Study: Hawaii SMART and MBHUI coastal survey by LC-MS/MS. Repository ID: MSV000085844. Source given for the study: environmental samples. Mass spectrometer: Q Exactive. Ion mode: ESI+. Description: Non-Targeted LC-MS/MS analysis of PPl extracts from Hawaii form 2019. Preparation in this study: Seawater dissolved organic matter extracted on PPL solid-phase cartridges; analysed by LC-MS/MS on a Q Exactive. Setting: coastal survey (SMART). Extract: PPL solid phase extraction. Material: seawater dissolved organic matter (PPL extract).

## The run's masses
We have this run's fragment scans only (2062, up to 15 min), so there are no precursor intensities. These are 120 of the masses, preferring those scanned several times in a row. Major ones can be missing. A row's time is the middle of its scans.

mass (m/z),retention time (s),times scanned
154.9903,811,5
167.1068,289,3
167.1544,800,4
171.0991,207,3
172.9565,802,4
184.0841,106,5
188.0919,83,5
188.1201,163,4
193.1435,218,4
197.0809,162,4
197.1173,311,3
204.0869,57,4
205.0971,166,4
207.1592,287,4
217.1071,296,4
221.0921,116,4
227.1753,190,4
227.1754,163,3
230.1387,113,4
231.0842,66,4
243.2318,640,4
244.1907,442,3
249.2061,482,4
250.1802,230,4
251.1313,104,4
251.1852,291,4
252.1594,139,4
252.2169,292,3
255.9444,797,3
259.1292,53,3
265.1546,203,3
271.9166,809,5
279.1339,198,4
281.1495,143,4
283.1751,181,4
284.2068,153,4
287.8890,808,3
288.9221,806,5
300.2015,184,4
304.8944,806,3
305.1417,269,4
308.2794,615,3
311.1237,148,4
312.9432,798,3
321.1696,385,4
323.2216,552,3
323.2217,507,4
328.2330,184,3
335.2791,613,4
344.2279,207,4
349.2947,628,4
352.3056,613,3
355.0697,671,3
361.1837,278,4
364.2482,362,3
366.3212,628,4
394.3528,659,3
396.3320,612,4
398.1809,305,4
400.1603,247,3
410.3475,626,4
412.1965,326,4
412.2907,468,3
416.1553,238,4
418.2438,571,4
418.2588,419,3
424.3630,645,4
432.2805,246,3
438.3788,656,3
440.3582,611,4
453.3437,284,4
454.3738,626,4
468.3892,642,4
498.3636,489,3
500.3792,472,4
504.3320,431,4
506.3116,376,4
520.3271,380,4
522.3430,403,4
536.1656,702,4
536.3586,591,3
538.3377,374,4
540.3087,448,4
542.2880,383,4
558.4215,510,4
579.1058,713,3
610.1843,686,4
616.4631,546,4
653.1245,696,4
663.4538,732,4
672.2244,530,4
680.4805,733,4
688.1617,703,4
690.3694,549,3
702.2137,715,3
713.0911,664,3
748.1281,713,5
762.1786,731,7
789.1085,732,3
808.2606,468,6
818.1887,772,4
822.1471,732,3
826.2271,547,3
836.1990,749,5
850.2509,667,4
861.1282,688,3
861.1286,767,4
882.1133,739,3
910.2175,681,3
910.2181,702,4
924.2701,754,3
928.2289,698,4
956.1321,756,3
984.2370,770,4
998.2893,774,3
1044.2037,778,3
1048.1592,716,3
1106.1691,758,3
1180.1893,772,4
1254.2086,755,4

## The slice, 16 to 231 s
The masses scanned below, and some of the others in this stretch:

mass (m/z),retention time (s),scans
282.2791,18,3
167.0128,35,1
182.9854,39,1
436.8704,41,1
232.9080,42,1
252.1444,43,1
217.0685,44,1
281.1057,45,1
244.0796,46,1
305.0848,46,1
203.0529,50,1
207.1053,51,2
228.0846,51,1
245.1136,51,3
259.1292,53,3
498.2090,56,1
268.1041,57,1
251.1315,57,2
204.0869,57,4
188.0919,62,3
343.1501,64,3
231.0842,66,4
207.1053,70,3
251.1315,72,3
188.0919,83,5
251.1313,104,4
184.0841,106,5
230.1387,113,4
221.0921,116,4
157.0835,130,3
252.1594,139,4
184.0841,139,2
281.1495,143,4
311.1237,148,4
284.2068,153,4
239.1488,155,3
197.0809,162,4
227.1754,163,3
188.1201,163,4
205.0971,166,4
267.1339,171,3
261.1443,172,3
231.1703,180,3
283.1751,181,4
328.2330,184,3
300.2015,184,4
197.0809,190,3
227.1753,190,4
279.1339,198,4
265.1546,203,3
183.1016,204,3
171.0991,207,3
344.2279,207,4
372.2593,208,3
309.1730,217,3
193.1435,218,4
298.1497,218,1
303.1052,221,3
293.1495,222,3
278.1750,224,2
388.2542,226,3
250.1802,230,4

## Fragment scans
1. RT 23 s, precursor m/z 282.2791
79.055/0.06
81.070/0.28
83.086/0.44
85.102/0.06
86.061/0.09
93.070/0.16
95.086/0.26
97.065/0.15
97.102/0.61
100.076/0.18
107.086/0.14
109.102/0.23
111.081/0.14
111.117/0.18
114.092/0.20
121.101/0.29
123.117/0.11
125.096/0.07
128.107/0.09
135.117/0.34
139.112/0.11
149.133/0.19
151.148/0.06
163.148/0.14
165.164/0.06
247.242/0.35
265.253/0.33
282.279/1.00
Tentatively the lipid FA 18:1 amide (C18H35NO, [M+H]+).
Peak assignments: 79.055 C6H7+ | 81.070 C6H9+ | 83.086 C6H11+ | 85.102 C6H13+ | 86.061 C4H8NO+ | 93.070 C7H9+ | 95.086 C7H11+ | 97.065 C6H9O+ | 97.102 C7H13+ | 100.076 C5H10NO+ | 107.086 C8H11+ | 109.102 C8H13+ | 111.081 C7H11O+ | 111.117 C8H15+ | 114.092 C6H12NO+ | 121.101 C9H13+ | 123.117 C9H15+ | 125.096 C8H13O+ | 128.107 C7H14NO+ | 135.117 C10H15+ | 139.112 C9H15O+ | 149.133 C11H17+ | 151.148 C11H19+ | 165.164 C12H21+ | 265.253 C18H33O+ | 282.279 C18H36NO+ precursor

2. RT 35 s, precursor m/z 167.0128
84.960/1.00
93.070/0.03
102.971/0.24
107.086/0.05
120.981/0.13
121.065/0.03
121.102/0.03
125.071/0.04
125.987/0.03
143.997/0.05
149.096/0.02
Likely inorganic or metal-containing ion.

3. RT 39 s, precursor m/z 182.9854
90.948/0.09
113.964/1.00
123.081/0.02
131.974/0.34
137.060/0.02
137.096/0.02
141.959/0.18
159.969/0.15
Likely inorganic or metal-containing ion. A better scan would help confirm this.

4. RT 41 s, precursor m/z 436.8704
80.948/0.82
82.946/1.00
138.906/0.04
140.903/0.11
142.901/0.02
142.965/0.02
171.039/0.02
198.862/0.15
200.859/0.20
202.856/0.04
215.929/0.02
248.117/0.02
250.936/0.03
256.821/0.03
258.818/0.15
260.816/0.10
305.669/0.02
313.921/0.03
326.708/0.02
Likely inorganic or metal-containing ion.

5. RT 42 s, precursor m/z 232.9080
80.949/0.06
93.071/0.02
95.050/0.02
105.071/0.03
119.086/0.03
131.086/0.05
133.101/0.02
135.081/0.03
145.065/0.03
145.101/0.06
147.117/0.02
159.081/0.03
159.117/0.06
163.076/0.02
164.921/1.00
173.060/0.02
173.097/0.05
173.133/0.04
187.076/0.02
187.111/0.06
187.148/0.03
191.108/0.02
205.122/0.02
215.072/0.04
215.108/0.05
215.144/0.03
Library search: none. No confident formula.

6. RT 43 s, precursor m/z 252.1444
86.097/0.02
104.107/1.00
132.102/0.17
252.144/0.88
Likely formula C10H22NO6 ([M]+, ion C10H22NO6+).
Peak assignments: 104.107 C5H14NO+ | 132.102 C6H14NO2+ | 252.144 C10H22NO6+ precursor
Possible structures for C10H22NO6 [M]+ (probability): C[N+](C)(C)CCOC(=O)C(O)C(O)C(O)CO (in silico), p=0.20 | none of these, p=0.80

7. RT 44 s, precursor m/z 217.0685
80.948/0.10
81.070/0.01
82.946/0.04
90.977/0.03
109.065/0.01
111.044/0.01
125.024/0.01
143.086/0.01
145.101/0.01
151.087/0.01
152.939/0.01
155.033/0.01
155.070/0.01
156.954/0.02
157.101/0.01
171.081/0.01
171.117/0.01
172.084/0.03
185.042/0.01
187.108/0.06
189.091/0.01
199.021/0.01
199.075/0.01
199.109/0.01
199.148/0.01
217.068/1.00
Tentative composition C7H14NaO6+. A better scan would help confirm this.

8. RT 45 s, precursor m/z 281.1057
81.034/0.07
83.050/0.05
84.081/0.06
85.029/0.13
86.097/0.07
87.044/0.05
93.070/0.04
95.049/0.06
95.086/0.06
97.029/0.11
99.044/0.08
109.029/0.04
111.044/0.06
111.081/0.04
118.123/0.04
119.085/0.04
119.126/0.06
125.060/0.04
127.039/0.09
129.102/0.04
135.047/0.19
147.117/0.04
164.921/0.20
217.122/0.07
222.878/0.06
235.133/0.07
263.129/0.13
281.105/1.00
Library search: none. No confident formula. Losses from the precursor: C6H10O4 to 135.047. By mass alone: 129.102 C6H13N2O+, 125.060 C7H9O2+, 119.085 C9H11+, 111.081 C7H11O+, 111.044 C6H7O2+, 109.029 C6H5O2+, 99.044 C5H7O2+, 97.029 C5H5O2+, 95.086 C7H11+, 95.049 C6H7O+, 93.070 C7H9+, 87.044 C4H7O2+, 86.097 C5H12N+, 85.029 C4H5O2+, 84.081 C5H10N+, 83.050 C5H7O+, 81.034 C5H5O+.

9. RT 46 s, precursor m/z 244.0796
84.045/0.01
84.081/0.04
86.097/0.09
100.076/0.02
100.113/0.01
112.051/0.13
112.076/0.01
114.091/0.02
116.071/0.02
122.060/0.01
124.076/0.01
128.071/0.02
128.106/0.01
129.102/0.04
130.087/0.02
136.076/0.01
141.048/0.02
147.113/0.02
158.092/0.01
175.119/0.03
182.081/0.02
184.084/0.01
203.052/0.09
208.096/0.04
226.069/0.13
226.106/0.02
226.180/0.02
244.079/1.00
Tentative composition C8H15NNaO6+. A better scan would help confirm this.
Peak assignments: 84.045 C4H6NO+ | 84.081 C5H10N+ | 86.097 C5H12N+ | 100.076 C5H10NO+ | 112.076 C6H10NO+ | 114.091 C6H12NO+ | 116.071 C5H10NO2+ | 122.060 C7H8NO+ | 124.076 C7H10NO+ | 128.071 C6H10NO2+ | 130.087 C6H12NO2+ | 203.052 C6H12NaO6+ | 226.069 C8H13NNaO5+ | 244.079 C8H15NNaO6+ precursor

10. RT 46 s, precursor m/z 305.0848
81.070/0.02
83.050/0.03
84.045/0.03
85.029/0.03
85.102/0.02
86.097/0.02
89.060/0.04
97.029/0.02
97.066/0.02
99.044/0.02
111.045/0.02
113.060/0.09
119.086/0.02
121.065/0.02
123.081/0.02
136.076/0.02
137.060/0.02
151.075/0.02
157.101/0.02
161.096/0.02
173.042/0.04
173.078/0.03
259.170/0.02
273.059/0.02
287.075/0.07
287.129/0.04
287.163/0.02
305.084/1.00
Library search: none. No confident formula. Losses from the precursor: H2O to 287.075, CH4O to 273.059, C5H8O4 to 173.042. By mass alone: 161.096 C11H13O+, 123.081 C8H11O+, 121.065 C8H9O+, 119.086 C9H11+, 113.060 C6H9O2+, 111.045 C6H7O2+, 99.044 C5H7O2+, 97.029 C5H5O2+, 89.060 C4H9O2+, 86.097 C5H12N+, 85.102 C6H13+, 85.029 C4H5O2+, 84.045 C4H6NO+, 83.050 C5H7O+, 81.070 C6H9+.

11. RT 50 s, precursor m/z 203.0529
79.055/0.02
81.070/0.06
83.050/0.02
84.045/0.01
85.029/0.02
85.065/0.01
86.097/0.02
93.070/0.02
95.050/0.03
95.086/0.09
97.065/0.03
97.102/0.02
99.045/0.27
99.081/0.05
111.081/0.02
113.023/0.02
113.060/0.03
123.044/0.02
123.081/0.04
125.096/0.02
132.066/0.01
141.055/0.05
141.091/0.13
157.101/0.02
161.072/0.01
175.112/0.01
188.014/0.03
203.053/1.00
Tentative composition C6H12NaO6+. The call may need more than this one scan.
Peak assignments: 83.050 C5H7O+ | 85.029 C4H5O2+ | 85.065 C5H9O+ | 95.050 C6H7O+ | 99.045 C5H7O2+ | 113.023 C5H5O3+ | 203.053 C6H12NaO6+ precursor

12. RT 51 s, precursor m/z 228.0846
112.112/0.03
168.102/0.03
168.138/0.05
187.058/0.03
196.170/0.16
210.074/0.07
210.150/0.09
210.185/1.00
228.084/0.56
Tentative composition C8H15NNaO5+. A better scan would help confirm this.

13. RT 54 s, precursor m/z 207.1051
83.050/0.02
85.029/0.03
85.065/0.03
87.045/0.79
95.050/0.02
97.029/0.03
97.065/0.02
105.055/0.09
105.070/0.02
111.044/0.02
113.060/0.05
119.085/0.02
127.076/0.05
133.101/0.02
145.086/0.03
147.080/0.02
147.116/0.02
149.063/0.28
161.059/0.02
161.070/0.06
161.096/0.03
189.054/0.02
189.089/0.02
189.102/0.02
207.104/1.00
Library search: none. Formula candidates: C9H19O3S+ 0.89. The first would be C9H18O3S as [M+H]+. Assuming C9H19O3S+: fragments: 149.063 C6H13O2S+, 127.076 C7H11O2+, 113.060 C6H9O2+, 105.055 C4H9O3+, 87.045 C4H7O2+.

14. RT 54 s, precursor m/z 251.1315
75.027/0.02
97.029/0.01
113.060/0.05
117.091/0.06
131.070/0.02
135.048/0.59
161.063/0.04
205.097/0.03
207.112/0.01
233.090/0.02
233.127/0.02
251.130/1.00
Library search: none. Formula candidates: C11H23O4S+ 0.64. The first would be C11H22O4S as [M+H]+. Assuming C11H23O4S+: peaks explained: 161.063 C7H13O2S+, 135.048 C5H11O2S+, 117.091 C6H13O2+, 113.060 C6H9O2+.

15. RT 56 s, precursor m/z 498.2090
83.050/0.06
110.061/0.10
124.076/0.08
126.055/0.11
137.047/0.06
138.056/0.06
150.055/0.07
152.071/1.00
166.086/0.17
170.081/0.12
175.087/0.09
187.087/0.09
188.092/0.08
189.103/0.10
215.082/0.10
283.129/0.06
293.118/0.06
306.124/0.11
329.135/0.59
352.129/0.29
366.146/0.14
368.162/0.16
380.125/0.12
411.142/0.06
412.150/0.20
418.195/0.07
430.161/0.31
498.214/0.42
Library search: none. Formula candidates: C22H32N3O10+ 0.09. By mass alone: 170.081 C8H12NO3+, 152.071 C8H10NO2+, 150.055 C8H8NO2+, 138.056 C7H8NO2+, 126.055 C6H8NO2+, 124.076 C7H10NO+, 110.061 C6H8NO+.

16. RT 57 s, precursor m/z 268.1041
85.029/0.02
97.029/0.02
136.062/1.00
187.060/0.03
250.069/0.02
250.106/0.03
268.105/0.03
Likely Adenosine, Nc1ncnc2c1ncn2C1OC(CO)C(O)C1O (C10H13N5O4, [M+H]+).
Peak assignments: 136.062 C5H6N5+ protonated adenine | 268.105 C10H14N5O4+ precursor
Possible structures for C10H13N5O4 [M+H]+ (probability): Adenosine, Nc1ncnc2c1ncn2C1OC(CO)C(O)C1O, p=0.80 | none of these, p=0.20

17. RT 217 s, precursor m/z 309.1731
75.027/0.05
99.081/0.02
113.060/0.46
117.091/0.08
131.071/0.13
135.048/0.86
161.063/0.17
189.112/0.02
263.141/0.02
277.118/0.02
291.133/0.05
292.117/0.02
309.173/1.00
Tentative composition C14H29O5S+.
Peak assignments: 75.027 C3H7S+ | 113.060 C6H9O2+ | 117.091 C6H13O2+ | 131.071 C6H11O3+ | 135.048 C5H11O2S+ | 161.063 C7H13O2S+ | 309.173 C14H29O5S+ precursor

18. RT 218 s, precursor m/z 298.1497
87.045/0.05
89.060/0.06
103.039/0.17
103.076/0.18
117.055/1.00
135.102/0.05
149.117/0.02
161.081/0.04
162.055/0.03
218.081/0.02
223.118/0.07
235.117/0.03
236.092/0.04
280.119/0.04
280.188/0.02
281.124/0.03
Tentatively COC(=O)COCCOCCOCCOCC(=O)O (C11H20O8, [M+NH4]+). Class: Carboxylic acids and derivatives.
Peak assignments: 87.045 C4H7O2+ | 89.060 C4H9O2+ | 103.039 C4H7O3+ | 103.076 C5H11O2+ | 117.055 C5H9O3+ | 135.102 C6H15O3+ | 161.081 C7H13O4+ | 223.118 C9H19O6+
Possible structures for C11H20O8 [M+NH4]+ (probability): COC(=O)COCCOCCOCCOCC(=O)O, p=0.56 | none of these, p=0.44

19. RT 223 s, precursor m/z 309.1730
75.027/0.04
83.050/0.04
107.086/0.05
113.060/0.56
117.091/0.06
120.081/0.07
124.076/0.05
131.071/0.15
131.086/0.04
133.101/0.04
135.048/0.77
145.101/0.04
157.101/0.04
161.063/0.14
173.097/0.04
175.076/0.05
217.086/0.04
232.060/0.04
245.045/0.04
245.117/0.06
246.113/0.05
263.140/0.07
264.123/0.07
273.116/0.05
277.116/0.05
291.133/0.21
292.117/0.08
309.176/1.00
Tentative composition C14H29O5S+.
Peak assignments: 75.027 C3H7S+ | 83.050 C5H7O+ | 107.086 C8H11+ | 113.060 C6H9O2+ | 117.091 C6H13O2+ | 131.071 C6H11O3+ | 131.086 C10H11+ | 133.101 C10H13+ | 135.048 C5H11O2S+ | 145.101 C11H13+ | 157.101 C12H13+ | 161.063 C7H13O2S+ | 173.097 C12H13O+ | 309.176 C14H29O5S+ precursor

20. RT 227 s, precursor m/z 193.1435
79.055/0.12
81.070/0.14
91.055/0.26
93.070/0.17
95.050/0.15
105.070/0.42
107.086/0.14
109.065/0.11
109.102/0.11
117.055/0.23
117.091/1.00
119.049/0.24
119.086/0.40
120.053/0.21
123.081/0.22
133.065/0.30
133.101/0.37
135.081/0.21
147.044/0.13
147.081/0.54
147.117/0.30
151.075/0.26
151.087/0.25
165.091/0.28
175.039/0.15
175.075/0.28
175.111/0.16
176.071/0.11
Likely formula C9H20O4 ([M+H]+, ion C9H21O4+).

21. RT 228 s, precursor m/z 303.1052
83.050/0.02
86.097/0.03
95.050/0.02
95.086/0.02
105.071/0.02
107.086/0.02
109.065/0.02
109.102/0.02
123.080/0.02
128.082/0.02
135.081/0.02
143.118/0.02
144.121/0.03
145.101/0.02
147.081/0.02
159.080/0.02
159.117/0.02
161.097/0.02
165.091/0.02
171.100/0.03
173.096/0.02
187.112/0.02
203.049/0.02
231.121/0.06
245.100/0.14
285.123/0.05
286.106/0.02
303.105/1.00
Comes out with scan 18, and together they fit one molecule, C11H20O8, as [M+NH4]+ there and [M+Na]+ here. Without that clue: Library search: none. No confident formula. By mass alone: 159.117 C12H15+, 135.081 C9H11O+, 128.082 C5H10N3O+, 109.102 C8H13+, 109.065 C7H9O+, 107.086 C8H11+, 105.071 C8H9+, 95.086 C7H11+, 95.050 C6H7O+, 86.097 C5H12N+, 83.050 C5H7O+.

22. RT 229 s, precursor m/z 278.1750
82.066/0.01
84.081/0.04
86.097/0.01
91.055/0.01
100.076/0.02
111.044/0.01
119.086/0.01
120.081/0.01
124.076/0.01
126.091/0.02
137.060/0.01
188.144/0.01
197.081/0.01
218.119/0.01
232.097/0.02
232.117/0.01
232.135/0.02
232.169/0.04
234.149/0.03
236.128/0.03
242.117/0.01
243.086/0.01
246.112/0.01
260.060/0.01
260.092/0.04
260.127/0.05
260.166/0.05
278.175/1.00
Likely formula C16H23NO3 ([M+H]+, ion C16H24NO3+).
Peak assignments: 82.066 C5H8N+ | 84.081 C5H10N+ | 86.097 C5H12N+ | 91.055 C7H7+ | 100.076 C5H10NO+ | 111.044 C6H7O2+ | 119.086 C9H11+ | 120.081 C8H10N+ | 124.076 C7H10NO+ | 126.091 C7H12NO+ | 137.060 C8H9O2+ | 188.144 C13H18N+ | 218.119 C13H16NO2+ | 232.135 C14H18NO2+ | 232.169 C15H22NO+ | 234.149 C14H20NO2+ | 236.128 C13H18NO3+ | 260.166 C16H22NO2+ | 278.175 C16H24NO3+ precursor
Possible structures for C16H23NO3 [M+H]+ (probability): Grandisine A, CC1CC(=O)C2=C(O1)C1C(CCN3CCCC13)OC2C, p=0.17 | CC1CC2=C(C(=O)C3C(CCN4CCCC34)O2)C(C)O1, p=0.08 | none of these, p=0.75

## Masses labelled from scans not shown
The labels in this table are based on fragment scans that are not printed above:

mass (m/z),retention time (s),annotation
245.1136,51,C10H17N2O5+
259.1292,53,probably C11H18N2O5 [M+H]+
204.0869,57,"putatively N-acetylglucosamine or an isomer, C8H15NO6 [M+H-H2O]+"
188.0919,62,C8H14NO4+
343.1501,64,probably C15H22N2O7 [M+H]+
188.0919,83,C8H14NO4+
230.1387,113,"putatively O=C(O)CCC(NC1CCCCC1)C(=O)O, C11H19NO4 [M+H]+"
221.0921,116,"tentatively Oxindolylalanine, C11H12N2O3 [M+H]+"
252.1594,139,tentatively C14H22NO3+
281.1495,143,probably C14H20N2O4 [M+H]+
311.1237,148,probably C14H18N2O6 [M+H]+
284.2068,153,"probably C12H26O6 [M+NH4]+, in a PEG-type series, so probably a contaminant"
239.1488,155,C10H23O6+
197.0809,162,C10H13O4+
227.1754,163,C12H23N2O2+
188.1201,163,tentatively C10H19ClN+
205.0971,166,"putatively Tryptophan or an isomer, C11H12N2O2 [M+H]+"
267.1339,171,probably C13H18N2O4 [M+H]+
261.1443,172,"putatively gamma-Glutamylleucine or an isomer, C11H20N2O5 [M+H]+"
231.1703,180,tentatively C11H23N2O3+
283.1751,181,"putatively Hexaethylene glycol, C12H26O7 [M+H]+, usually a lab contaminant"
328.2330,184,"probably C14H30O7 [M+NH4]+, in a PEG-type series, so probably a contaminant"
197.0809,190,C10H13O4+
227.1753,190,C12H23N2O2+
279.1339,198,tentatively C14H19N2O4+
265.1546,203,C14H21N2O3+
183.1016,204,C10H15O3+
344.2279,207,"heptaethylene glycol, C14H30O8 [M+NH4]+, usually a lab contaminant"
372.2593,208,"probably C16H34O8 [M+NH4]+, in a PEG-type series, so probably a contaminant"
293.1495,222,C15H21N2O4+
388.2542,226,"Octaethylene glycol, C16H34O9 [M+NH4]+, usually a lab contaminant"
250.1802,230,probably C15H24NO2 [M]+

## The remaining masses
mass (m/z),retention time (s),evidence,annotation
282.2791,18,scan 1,"tentatively FA 18:1 amide, C18H35NO [M+H]+, usually a lab contaminant"
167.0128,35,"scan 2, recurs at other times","probably an inorganic or metal-containing ion (perhaps background, or a peak's tail)"
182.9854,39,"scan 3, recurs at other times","probably an inorganic or metal-containing ion (perhaps background, or a peak's tail)"
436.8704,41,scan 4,probably an inorganic or metal-containing ion
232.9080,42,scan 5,unlabelled
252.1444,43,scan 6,probably C10H22NO6 [M]+
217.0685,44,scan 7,tentatively C7H14NaO6+
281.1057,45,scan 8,unlabelled
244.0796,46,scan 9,tentatively C8H15NNaO6+
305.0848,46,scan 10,unlabelled
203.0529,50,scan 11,tentatively C6H12NaO6+
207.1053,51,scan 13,unlabelled
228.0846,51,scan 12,tentatively C8H15NNaO5+
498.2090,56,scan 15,unlabelled
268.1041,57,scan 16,"likely Adenosine, C10H13N5O4 [M+H]+"
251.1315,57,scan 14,unlabelled
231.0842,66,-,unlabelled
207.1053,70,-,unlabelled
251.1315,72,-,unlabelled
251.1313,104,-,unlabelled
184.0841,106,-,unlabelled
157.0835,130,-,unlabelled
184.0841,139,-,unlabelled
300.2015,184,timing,"probably [M+NH4]+ of the molecule that gives 283.1751 (putatively Hexaethylene glycol), usually a lab contaminant"
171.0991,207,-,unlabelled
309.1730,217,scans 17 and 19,tentatively C14H29O5S+
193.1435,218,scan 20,probably C9H20O4 [M+H]+
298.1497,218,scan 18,"tentatively COC(=O)COCCOCCOCCOCC(=O)O, C11H20O8 [M+NH4]+, usually a lab contaminant"
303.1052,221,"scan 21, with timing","probably [M+Na]+ of the molecule that gives 298.1497 (tentatively COC(=O)COCCOCCOCCOCC(=O)O), usually a lab contaminant"
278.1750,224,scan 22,probably C16H23NO3 [M+H]+

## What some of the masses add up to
- At 181 s, 2 masses probably come from one molecule, putatively Hexaethylene glycol (C12H26O7), usually a lab contaminant: 283.1751 [M+H]+ and 300.2015 [M+NH4]+.
- At 218 s, 2 masses probably come from one molecule, tentatively COC(=O)COCCOCCOCCOCC(=O)O (C11H20O8), usually a lab contaminant: 298.1497 [M+NH4]+ and 303.1052 [M+Na]+.